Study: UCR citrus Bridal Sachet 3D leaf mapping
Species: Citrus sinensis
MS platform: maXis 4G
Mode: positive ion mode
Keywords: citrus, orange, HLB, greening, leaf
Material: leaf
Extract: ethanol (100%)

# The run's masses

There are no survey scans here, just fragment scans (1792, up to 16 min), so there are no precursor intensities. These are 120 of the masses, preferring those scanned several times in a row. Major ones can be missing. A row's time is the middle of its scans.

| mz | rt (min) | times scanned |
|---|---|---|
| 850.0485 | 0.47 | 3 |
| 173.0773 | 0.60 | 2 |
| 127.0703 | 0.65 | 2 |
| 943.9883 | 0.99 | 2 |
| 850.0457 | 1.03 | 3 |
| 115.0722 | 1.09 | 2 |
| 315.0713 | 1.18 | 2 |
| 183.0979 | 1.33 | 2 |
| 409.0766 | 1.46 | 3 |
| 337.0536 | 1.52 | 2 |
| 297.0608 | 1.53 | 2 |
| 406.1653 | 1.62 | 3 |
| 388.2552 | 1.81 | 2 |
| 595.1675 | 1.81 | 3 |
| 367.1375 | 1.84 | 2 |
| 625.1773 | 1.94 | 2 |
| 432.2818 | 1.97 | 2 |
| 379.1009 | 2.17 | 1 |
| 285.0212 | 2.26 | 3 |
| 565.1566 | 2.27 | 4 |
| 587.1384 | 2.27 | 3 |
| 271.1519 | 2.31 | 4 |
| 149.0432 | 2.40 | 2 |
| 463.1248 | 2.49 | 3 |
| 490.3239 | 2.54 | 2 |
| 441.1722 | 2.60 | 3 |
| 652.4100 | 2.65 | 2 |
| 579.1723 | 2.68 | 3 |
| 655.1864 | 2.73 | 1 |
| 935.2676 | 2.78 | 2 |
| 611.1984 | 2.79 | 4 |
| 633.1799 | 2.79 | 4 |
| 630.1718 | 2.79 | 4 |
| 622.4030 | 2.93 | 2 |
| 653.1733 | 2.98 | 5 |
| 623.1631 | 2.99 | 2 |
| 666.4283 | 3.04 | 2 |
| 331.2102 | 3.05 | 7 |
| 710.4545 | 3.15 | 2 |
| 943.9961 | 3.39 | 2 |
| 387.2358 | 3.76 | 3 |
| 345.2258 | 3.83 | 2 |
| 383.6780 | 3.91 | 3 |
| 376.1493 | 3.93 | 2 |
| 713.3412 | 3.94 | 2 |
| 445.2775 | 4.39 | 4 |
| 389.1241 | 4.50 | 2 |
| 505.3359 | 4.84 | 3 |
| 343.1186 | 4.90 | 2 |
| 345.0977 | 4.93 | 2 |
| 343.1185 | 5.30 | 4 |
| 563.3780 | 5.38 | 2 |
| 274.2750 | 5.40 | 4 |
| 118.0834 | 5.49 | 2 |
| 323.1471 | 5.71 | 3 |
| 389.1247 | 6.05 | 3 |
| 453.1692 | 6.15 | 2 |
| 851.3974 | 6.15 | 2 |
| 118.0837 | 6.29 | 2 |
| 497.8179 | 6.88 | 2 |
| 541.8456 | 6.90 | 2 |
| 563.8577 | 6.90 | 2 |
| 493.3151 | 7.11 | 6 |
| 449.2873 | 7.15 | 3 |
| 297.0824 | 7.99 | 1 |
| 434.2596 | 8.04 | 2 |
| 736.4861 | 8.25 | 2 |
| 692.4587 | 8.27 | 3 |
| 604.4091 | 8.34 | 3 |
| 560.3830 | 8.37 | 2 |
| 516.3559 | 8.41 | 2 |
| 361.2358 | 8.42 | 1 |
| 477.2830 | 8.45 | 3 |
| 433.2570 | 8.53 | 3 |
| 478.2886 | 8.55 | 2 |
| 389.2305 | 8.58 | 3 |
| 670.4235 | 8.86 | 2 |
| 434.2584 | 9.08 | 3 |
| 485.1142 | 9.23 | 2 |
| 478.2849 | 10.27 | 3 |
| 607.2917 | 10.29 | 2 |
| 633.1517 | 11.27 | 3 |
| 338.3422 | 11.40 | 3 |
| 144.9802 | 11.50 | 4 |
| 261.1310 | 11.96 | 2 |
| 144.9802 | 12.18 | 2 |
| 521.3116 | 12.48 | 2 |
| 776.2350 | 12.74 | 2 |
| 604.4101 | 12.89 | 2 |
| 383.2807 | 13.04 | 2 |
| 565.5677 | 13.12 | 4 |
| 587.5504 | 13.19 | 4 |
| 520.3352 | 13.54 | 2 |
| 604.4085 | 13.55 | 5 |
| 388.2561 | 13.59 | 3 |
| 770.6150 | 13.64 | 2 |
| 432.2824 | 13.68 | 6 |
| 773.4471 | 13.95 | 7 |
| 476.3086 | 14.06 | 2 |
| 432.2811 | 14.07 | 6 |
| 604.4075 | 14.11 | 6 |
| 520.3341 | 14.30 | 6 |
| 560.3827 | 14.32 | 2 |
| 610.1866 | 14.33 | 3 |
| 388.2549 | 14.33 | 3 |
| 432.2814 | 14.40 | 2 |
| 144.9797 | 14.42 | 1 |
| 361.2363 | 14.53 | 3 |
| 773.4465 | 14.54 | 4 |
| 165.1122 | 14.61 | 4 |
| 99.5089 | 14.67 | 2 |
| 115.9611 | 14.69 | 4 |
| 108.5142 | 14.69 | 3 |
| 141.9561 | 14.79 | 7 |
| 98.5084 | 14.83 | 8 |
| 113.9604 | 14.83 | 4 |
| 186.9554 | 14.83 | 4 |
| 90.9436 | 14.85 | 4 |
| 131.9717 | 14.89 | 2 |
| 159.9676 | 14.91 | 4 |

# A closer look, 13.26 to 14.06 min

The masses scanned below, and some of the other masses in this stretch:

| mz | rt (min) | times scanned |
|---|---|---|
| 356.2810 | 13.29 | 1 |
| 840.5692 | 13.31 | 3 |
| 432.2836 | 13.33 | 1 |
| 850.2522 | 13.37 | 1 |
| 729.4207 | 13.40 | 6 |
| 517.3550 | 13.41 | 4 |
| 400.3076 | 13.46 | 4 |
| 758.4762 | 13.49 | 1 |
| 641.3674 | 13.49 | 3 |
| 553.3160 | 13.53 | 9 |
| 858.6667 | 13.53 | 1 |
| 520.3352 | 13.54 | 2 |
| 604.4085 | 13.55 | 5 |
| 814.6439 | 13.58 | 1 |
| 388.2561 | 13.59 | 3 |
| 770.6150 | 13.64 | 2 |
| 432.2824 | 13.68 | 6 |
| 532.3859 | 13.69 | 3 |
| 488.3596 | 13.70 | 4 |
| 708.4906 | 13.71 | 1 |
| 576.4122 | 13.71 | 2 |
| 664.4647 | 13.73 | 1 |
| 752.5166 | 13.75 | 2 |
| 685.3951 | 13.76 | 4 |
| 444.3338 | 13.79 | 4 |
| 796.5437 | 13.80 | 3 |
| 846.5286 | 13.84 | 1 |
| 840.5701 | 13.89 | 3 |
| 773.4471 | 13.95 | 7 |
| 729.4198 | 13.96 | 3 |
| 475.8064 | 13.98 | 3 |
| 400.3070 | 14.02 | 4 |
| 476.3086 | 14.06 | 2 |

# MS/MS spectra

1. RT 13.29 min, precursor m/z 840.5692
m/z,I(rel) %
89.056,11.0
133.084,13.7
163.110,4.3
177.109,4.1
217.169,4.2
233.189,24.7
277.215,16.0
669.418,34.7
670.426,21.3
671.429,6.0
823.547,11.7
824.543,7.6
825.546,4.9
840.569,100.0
Ion formula C42H82NO15+; adduct and structure open. This scan alone may not settle the call.

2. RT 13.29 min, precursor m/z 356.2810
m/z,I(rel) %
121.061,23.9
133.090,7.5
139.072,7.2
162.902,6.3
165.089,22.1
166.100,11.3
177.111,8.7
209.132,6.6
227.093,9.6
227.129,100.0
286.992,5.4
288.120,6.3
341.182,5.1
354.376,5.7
[M+NH4]+ of C20H34O4; best candidate, uncertain: CC(C)(C)CC(C)(C)c1ccc(OCCOCCOCCO)cc1. This scan alone may not settle the call.
Candidates for C20H34O4 [M+NH4]+, with the chance of each: CC(C)(C)CC(C)(C)c1ccc(OCCOCCOCCO)cc1 0.58; CCCCCC(C)(C)c1ccc(OCCOCCOCCO)cc1 0.03; something else 0.39
Fragment ions: 227.129 C12H19O4+ (loss of C8H19N); 165.089 C10H13O2+

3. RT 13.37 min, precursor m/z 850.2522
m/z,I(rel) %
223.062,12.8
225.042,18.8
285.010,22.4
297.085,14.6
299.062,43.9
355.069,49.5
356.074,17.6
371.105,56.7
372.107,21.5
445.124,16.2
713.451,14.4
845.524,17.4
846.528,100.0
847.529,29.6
Likely siloxane background ion. This scan alone may not settle the call.

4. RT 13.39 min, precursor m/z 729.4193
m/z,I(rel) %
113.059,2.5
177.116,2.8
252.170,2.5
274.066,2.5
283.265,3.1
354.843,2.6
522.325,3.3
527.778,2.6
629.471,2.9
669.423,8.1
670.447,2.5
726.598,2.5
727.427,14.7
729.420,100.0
Ion formula C36H66KO12+; adduct and structure open. Another ion of the same compound would help confirm this.

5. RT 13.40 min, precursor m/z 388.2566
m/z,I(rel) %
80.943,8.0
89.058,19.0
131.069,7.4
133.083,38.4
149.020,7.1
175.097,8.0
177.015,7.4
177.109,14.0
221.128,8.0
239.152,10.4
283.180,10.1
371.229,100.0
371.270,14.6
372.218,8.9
[M+NH4]+ of C16H34O9; best candidate, uncertain: Octaethylene glycol, OCCOCCOCCOCCOCCOCCOCCOCCO. This scan alone may not settle the call.
Candidates for C16H34O9 [M+NH4]+, with the chance of each: Octaethylene glycol, OCCOCCOCCOCCOCCOCCOCCOCCO 0.58; something else 0.42
Fragment ions: 372.218 C15H34NO9+ (loss of CH4); 371.229 C16H35O9+ (loss of NH3); 175.097 C8H15O4+; 131.069 C6H11O3+; 89.058 C4H9O2+

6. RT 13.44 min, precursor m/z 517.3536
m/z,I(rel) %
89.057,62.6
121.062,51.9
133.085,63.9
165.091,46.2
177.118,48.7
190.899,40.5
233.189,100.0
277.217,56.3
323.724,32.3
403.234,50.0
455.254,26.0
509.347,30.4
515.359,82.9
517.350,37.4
Tentative composition C28H51O8+. What was isolated is the M+2 isotope of that ion.

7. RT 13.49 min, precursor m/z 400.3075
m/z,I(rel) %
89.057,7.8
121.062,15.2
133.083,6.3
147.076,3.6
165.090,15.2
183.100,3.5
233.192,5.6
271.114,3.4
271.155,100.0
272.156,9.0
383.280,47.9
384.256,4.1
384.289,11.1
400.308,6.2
Ion formula C22H42NO5+; adduct and structure open. This scan alone may not settle the call.
Fragment ions: 400.308 C22H42NO5+ (precursor); 383.280 C22H39O5+ (loss of NH3); 271.155 C14H23O5+ (loss of C8H19N); 165.090 C10H13O2+

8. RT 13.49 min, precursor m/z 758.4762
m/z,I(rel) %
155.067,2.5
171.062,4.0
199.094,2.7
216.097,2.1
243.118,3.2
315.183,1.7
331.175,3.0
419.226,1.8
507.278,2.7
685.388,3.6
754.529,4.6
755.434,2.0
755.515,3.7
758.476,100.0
Tentative composition C32H72NO18+. Another ion of the same compound would help confirm this.

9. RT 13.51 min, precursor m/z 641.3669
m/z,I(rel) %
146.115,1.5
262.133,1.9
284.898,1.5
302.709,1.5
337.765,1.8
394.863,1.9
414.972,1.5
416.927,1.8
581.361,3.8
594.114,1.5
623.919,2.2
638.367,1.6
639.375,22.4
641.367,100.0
Ion formula C32H58KO10+; adduct and structure open. Another ion of the same compound would help confirm this.

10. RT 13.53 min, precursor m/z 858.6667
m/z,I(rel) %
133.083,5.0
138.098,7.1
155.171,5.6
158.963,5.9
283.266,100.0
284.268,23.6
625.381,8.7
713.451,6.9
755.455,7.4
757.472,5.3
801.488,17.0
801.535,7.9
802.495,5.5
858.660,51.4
Ion formula C48H92NO11+; adduct and structure open. This scan alone may not settle the call.

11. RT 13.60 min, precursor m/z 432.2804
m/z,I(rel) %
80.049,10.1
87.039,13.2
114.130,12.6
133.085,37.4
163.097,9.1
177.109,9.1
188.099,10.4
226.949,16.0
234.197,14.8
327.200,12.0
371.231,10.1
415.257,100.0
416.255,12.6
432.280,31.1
Ion formula C18H42NO10+; adduct and structure open. This scan alone may not settle the call.

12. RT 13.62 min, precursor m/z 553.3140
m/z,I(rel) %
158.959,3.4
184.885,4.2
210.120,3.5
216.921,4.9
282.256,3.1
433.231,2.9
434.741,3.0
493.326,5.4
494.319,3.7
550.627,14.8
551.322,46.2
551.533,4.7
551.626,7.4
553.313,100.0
Ion formula C28H50KO8+; adduct and structure open. Another ion of the same compound would help confirm this.

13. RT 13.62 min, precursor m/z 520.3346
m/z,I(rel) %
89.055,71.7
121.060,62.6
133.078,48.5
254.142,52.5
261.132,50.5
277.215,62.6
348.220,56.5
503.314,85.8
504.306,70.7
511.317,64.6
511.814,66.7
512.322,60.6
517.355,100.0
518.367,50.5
Tentative composition C22H50NO12+. This scan alone may not settle the call. Some main peaks are unassigned, so the spectrum may be mixed.

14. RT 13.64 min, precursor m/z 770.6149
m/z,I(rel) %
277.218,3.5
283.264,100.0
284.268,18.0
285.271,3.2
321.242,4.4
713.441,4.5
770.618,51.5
[M+NH4]+ of C44H80O9; a weak lead is CCCCCCCCCCCCCCCC(=O)OCCOCCOCCOCCOCCOCCOCCOc1ccc(CCCCCCCC)cc1 or something close to it. Class: Benzene and substituted derivatives.
Candidates for C44H80O9 [M+NH4]+, with the chance of each: CCCCCCCCCCCCCCCC(=O)OCCOCCOCCOCCOCCOCCOCCOc1ccc(CCCCCCCC)cc1 0.42; CCCCCCCCCCCCCCCC(=O)OCCOCCOCCOCCOCCOCCOCCOc1ccc(C(C)(C)CC(C)(C)C)cc1 (in silico) 0.03; something else 0.55
Fragment ions: 770.618 C44H84NO9+ (precursor); 321.242 C20H33O3+; 283.264 C18H35O2+

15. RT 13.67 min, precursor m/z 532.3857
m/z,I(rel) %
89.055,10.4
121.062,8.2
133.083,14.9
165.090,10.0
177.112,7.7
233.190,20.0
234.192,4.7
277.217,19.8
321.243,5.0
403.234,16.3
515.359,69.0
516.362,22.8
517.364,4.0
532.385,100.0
[M+NH4]+ of C28H50O8, probably CC(C)(C)CC(C)(C)c1ccc(OCCOCCOCCOCCOCCOCCOCCO)cc1. Class: Benzene and substituted derivatives.
Candidates for C28H50O8 [M+NH4]+, with the chance of each: CC(C)(C)CC(C)(C)c1ccc(OCCOCCOCCOCCOCCOCCOCCO)cc1 0.76; CCCCCC(C)(C)c1ccc(OCCOCCOCCOCCOCCOCCOCCO)cc1 0.04; something else 0.20
Fragment ions: 532.385 C28H54NO8+ (precursor); 515.359 C28H51O8+ (loss of NH3); 403.234 C20H35O8+ (piece *c1ccc(OCCOCCOCCOCCOCCOCCOCCO)cc1); 277.217 C18H29O2+ (piece *CCOCCOc1ccc(C(C)(C)CC(C)(C)C)cc1); 165.090 C10H13O2+

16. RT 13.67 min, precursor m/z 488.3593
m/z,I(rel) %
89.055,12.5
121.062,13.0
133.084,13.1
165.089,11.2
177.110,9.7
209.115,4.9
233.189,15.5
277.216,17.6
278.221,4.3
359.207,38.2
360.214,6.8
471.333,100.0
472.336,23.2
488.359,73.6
[M+NH4]+ of C26H46O7, probably CC(C)(C)CC(C)(C)c1ccc(OCCOCCOCCOCCOCCOCCO)cc1. Class: Benzene and substituted derivatives.
Candidates for C26H46O7 [M+NH4]+, with the chance of each: CC(C)(C)CC(C)(C)c1ccc(OCCOCCOCCOCCOCCOCCO)cc1 0.76; something else 0.24
Fragment ions: 488.359 C26H50NO7+ (precursor); 471.333 C26H47O7+ (loss of NH3); 359.207 C18H31O7+ (piece *c1ccc(OCCOCCOCCOCCOCCOCCO)cc1); 209.115 C12H17O3+; 165.089 C10H13O2+

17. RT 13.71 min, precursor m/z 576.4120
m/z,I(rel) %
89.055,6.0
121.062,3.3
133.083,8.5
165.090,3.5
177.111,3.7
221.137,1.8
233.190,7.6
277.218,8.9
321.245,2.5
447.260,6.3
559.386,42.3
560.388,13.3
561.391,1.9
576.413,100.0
[M+NH4]+ of C30H54O9, probably Anapoe-X-114, CC(C)(C)CC(C)(C)c1ccc(OCCOCCOCCOCCOCCOCCOCCOCCO)cc1. Class: Benzene and substituted derivatives.
Candidates for C30H54O9 [M+NH4]+, with the chance of each: Anapoe-X-114, CC(C)(C)CC(C)(C)c1ccc(OCCOCCOCCOCCOCCOCCOCCOCCO)cc1 0.75; CCCCCCCCc1ccc(OCCOCCOCCOCCOCCOCCOCCOCCO)cc1 0.04; something else 0.21
Fragment ions: 576.413 C30H58NO9+ (precursor); 559.386 C30H55O9+ (loss of NH3); 447.260 C22H39O9+ (piece *c1ccc(OCCOCCOCCOCCOCCOCCOCCOCCO)cc1); 277.218 C18H29O2+ (piece *CCOCCOc1ccc(C(C)(C)CC(C)(C)C)cc1); 221.137 C10H21O5+ (piece *CCOCCOCCOCCOCCO); 165.090 C10H13O2+

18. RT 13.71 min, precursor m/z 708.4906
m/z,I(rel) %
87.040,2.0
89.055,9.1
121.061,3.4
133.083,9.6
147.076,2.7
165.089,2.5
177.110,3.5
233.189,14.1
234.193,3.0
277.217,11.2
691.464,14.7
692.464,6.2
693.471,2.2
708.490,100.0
[M+NH4]+ of C36H66O12; best candidate, uncertain: Octoxynol-11, CC(C)(C)CC(C)(C)c1ccc(OCCOCCOCCOCCOCCOCCOCCOCCOCCOCCOCCO)cc1.
Candidates for C36H66O12 [M+NH4]+, with the chance of each: Octoxynol-11, CC(C)(C)CC(C)(C)c1ccc(OCCOCCOCCOCCOCCOCCOCCOCCOCCOCCOCCO)cc1 0.52; CCCCCCCCc1ccc(OCCOCCOCCOCCOCCOCCOCCOCCOCCOCCOCCO)cc1 0.11; something else 0.37
Fragment ions: 708.490 C36H70NO12+ (precursor); 691.464 C36H67O12+ (loss of NH3); 277.217 C18H29O2+; 165.089 C10H13O2+

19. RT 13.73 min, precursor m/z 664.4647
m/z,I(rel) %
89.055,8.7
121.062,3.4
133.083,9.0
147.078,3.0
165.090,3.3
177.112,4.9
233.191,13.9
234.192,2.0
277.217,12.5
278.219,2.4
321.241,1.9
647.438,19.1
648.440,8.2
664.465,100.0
[M+NH4]+ of C34H62O11; best candidate, uncertain: Oxtoxynol-10, CC(C)(C)CC(C)(C)c1ccc(OCCOCCOCCOCCOCCOCCOCCOCCOCCOCCO)cc1.
Candidates for C34H62O11 [M+NH4]+, with the chance of each: Oxtoxynol-10, CC(C)(C)CC(C)(C)c1ccc(OCCOCCOCCOCCOCCOCCOCCOCCOCCOCCO)cc1 0.60; CCCCCCCCc1ccc(OCCOCCOCCOCCOCCOCCOCCOCCOCCOCCO)cc1 0.10; CCCCCC(C)(C)c1ccc(OCCOCCOCCOCCOCCOCCOCCOCCOCCOCCO)cc1 0.04; something else 0.26
Fragment ions: 664.465 C34H66NO11+ (precursor); 647.438 C34H63O11+ (loss of NH3); 321.241 C20H33O3+; 277.217 C18H29O2+; 165.090 C10H13O2+

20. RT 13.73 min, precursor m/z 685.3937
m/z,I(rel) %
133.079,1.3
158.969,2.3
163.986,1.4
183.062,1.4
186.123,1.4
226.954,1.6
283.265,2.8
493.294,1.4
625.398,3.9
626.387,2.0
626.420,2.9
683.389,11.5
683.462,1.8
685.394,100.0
Ion formula C34H62KO11+; adduct and structure open. Another ion of the same compound would help confirm this.

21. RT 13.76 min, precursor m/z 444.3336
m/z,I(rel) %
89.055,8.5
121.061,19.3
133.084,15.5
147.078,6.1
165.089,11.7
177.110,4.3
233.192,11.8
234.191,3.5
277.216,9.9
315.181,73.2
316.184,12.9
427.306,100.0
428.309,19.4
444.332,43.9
[M+NH4]+ of C24H42O6, probably CC(C)(C)CC(C)(C)c1ccc(OCCOCCOCCOCCOCCO)cc1.
Candidates for C24H42O6 [M+NH4]+, with the chance of each: CC(C)(C)CC(C)(C)c1ccc(OCCOCCOCCOCCOCCO)cc1 0.75; CCCCCC(C)(C)c1ccc(OCCOCCOCCOCCOCCO)cc1 0.05; something else 0.20
Fragment ions: 444.332 C24H46NO6+ (precursor); 427.306 C24H43O6+ (loss of NH3); 315.181 C16H27O6+ (piece *c1ccc(OCCOCCOCCOCCOCCO)cc1); 165.089 C10H13O2+

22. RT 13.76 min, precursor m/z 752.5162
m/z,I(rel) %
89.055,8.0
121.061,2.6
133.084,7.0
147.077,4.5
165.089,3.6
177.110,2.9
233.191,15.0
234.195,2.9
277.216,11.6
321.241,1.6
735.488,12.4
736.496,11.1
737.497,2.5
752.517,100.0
[M+NH4]+ of C38H70O13; a weak lead is CC(C)(C)CC(C)(C)c1ccc(OCCOCCOCCOCCOCCOCCOCCOCCOCCOCCOCCOCCO)cc1 or something close to it.
Candidates for C38H70O13 [M+NH4]+, with the chance of each: CC(C)(C)CC(C)(C)c1ccc(OCCOCCOCCOCCOCCOCCOCCOCCOCCOCCOCCOCCO)cc1 0.46; CCCCCCCCc1ccc(OCCOCCOCCOCCOCCOCCOCCOCCOCCOCCOCCOCCO)cc1 0.12; something else 0.42
Fragment ions: 752.517 C38H74NO13+ (precursor); 735.488 C38H71O13+ (loss of NH3); 321.241 C20H33O3+; 277.216 C18H29O2+; 165.089 C10H13O2+

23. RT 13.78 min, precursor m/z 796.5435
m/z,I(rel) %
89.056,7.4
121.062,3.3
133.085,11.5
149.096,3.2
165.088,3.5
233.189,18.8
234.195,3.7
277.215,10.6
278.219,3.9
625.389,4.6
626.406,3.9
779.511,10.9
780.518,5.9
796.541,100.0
Tentative composition C40H78NO14+.
Fragment ions: 796.541 C40H78NO14+ (precursor); 779.511 C40H75O14+ (loss of NH3); 626.406 C30H60NO12+ (loss of C10H18O2); 277.215 C18H29O2+; 149.096 C10H13O+

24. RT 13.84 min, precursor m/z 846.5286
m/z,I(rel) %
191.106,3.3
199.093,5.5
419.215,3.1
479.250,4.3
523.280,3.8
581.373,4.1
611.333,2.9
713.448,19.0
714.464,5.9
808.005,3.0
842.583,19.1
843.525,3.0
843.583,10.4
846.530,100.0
Ion formula C36H80NO20+; adduct and structure open. Another ion of the same compound would help confirm this.

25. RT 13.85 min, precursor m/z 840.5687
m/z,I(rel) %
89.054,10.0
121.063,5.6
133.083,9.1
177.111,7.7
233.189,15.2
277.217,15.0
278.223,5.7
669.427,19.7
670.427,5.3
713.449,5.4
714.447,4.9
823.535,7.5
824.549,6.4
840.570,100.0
Ion formula C42H82NO15+; adduct and structure open. This scan alone may not settle the call.
Fragment ions: 840.570 C42H82NO15+ (precursor); 823.535 C42H79O15+ (loss of NH3); 277.217 C18H29O2+; 121.063 C8H9O+

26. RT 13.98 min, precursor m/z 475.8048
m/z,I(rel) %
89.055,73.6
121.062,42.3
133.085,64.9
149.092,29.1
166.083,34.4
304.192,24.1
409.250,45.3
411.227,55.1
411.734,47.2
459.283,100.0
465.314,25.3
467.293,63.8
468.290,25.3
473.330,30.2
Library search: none. No formula scored well.

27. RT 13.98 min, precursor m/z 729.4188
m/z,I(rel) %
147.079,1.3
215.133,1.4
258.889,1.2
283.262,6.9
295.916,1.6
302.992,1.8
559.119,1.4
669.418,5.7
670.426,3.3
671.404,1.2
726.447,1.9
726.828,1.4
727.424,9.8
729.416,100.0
Ion formula C36H66KO12+; adduct and structure open. Another ion of the same compound would help confirm this.

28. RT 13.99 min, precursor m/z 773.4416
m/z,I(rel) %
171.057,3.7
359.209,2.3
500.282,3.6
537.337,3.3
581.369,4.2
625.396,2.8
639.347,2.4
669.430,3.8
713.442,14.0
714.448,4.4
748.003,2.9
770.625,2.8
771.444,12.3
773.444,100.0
Tentative composition C41H66NaO12+. This scan alone may not settle the call.

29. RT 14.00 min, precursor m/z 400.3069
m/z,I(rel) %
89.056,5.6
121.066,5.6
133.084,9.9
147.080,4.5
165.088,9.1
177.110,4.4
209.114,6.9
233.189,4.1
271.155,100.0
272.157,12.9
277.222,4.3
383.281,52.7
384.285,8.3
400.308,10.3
[M+NH4]+ of C22H38O5; best candidate, uncertain: Triton X-45(n=4), CC(C)(C)CC(C)(C)c1ccc(OCCOCCOCCOCCO)cc1. Class: Benzene and substituted derivatives.
Candidates for C22H38O5 [M+NH4]+, with the chance of each: Triton X-45(n=4), CC(C)(C)CC(C)(C)c1ccc(OCCOCCOCCOCCO)cc1 0.67; CCCCCC(C)(C)c1ccc(OCCOCCOCCOCCO)cc1 0.03; something else 0.30
Fragment ions: 400.308 C22H42NO5+ (precursor); 383.281 C22H39O5+ (loss of NH3); 271.155 C14H23O5+ (loss of C8H19N); 209.114 C12H17O3+; 147.080 C10H11O+; 121.066 C8H9O+

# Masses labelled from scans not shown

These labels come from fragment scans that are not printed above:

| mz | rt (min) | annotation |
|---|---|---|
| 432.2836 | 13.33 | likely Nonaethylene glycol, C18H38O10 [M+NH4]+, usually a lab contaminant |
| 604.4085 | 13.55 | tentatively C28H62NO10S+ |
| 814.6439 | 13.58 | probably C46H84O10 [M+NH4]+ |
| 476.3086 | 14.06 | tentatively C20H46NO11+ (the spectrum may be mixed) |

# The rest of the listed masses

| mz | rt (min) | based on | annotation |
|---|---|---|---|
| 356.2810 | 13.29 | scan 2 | tentatively CC(C)(C)CC(C)(C)c1ccc(OCCOCCOCCO)cc1, C20H34O4 [M+NH4]+, usually a lab contaminant |
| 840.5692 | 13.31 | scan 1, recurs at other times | probably C42H82NO15+ (perhaps background, or a peak's tail) |
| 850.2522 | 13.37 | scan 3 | probably a siloxane background ion |
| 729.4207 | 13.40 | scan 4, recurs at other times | probably C36H66KO12+ (perhaps background, or a peak's tail) |
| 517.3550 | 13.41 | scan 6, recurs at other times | perhaps an isotope peak of C28H51O8+ (perhaps background, or a peak's tail) |
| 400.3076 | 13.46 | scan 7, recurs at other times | probably C22H42NO5+ (perhaps background, or a peak's tail) |
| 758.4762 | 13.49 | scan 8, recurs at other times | tentatively C32H72NO18+ (perhaps background, or a peak's tail) |
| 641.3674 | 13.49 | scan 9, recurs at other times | probably C32H58KO10+ (perhaps background, or a peak's tail) |
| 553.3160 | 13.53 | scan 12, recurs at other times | probably C28H50KO8+ (perhaps background, or a peak's tail) |
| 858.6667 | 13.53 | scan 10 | probably C48H92NO11+ |
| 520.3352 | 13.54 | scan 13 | tentatively C22H50NO12+ (the spectrum may be mixed) |
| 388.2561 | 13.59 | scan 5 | tentatively Octaethylene glycol, C16H34O9 [M+NH4]+, usually a lab contaminant |
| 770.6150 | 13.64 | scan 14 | tentatively CCCCCCCCCCCCCCCC(=O)OCCOCCOCCOCCOCCOCCOCCOc1ccc(CCCCCCCC)cc1 or an isomer, C44H80O9 [M+NH4]+, usually a lab contaminant |
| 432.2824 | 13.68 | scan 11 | probably C18H42NO10+ |
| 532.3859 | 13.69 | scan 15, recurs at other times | likely CC(C)(C)CC(C)(C)c1ccc(OCCOCCOCCOCCOCCOCCOCCO)cc1, C28H50O8 [M+NH4]+, usually a lab contaminant (perhaps background, or a peak's tail) |
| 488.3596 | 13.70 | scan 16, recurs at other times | likely CC(C)(C)CC(C)(C)c1ccc(OCCOCCOCCOCCOCCOCCO)cc1, C26H46O7 [M+NH4]+, usually a lab contaminant (perhaps background, or a peak's tail) |
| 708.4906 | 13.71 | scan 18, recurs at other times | tentatively Octoxynol-11, C36H66O12 [M+NH4]+, usually a lab contaminant (perhaps background, or a peak's tail) |
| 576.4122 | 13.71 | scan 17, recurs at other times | likely Anapoe-X-114, C30H54O9 [M+NH4]+, usually a lab contaminant (perhaps background, or a peak's tail) |
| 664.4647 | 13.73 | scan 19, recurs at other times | tentatively Oxtoxynol-10, C34H62O11 [M+NH4]+, usually a lab contaminant (perhaps background, or a peak's tail) |
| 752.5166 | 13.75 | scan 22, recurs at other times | tentatively CC(C)(C)CC(C)(C)c1ccc(OCCOCCOCCOCCOCCOCCOCCOCCOCCOCCOCCOCCO)cc1 or an isomer, C38H70O13 [M+NH4]+, usually a lab contaminant (perhaps background, or a peak's tail) |
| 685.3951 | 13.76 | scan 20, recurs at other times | probably C34H62KO11+ (perhaps background, or a peak's tail) |
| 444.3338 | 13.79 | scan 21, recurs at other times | likely CC(C)(C)CC(C)(C)c1ccc(OCCOCCOCCOCCOCCO)cc1, C24H42O6 [M+NH4]+, usually a lab contaminant (perhaps background, or a peak's tail) |
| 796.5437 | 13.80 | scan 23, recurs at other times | tentatively C40H78NO14+ (perhaps background, or a peak's tail) |
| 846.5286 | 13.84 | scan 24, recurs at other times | probably C36H80NO20+ (perhaps background, or a peak's tail) |
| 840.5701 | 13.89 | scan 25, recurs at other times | probably C42H82NO15+ (perhaps background, or a peak's tail) |
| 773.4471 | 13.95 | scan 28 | tentatively C41H66NaO12+ |
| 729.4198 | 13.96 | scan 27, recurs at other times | probably C36H66KO12+ (perhaps background, or a peak's tail) |
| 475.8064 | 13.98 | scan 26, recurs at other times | no label (perhaps background, or a peak's tail) |
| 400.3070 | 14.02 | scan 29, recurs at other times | tentatively Triton X-45(n=4), C22H38O5 [M+NH4]+, usually a lab contaminant (perhaps background, or a peak's tail) |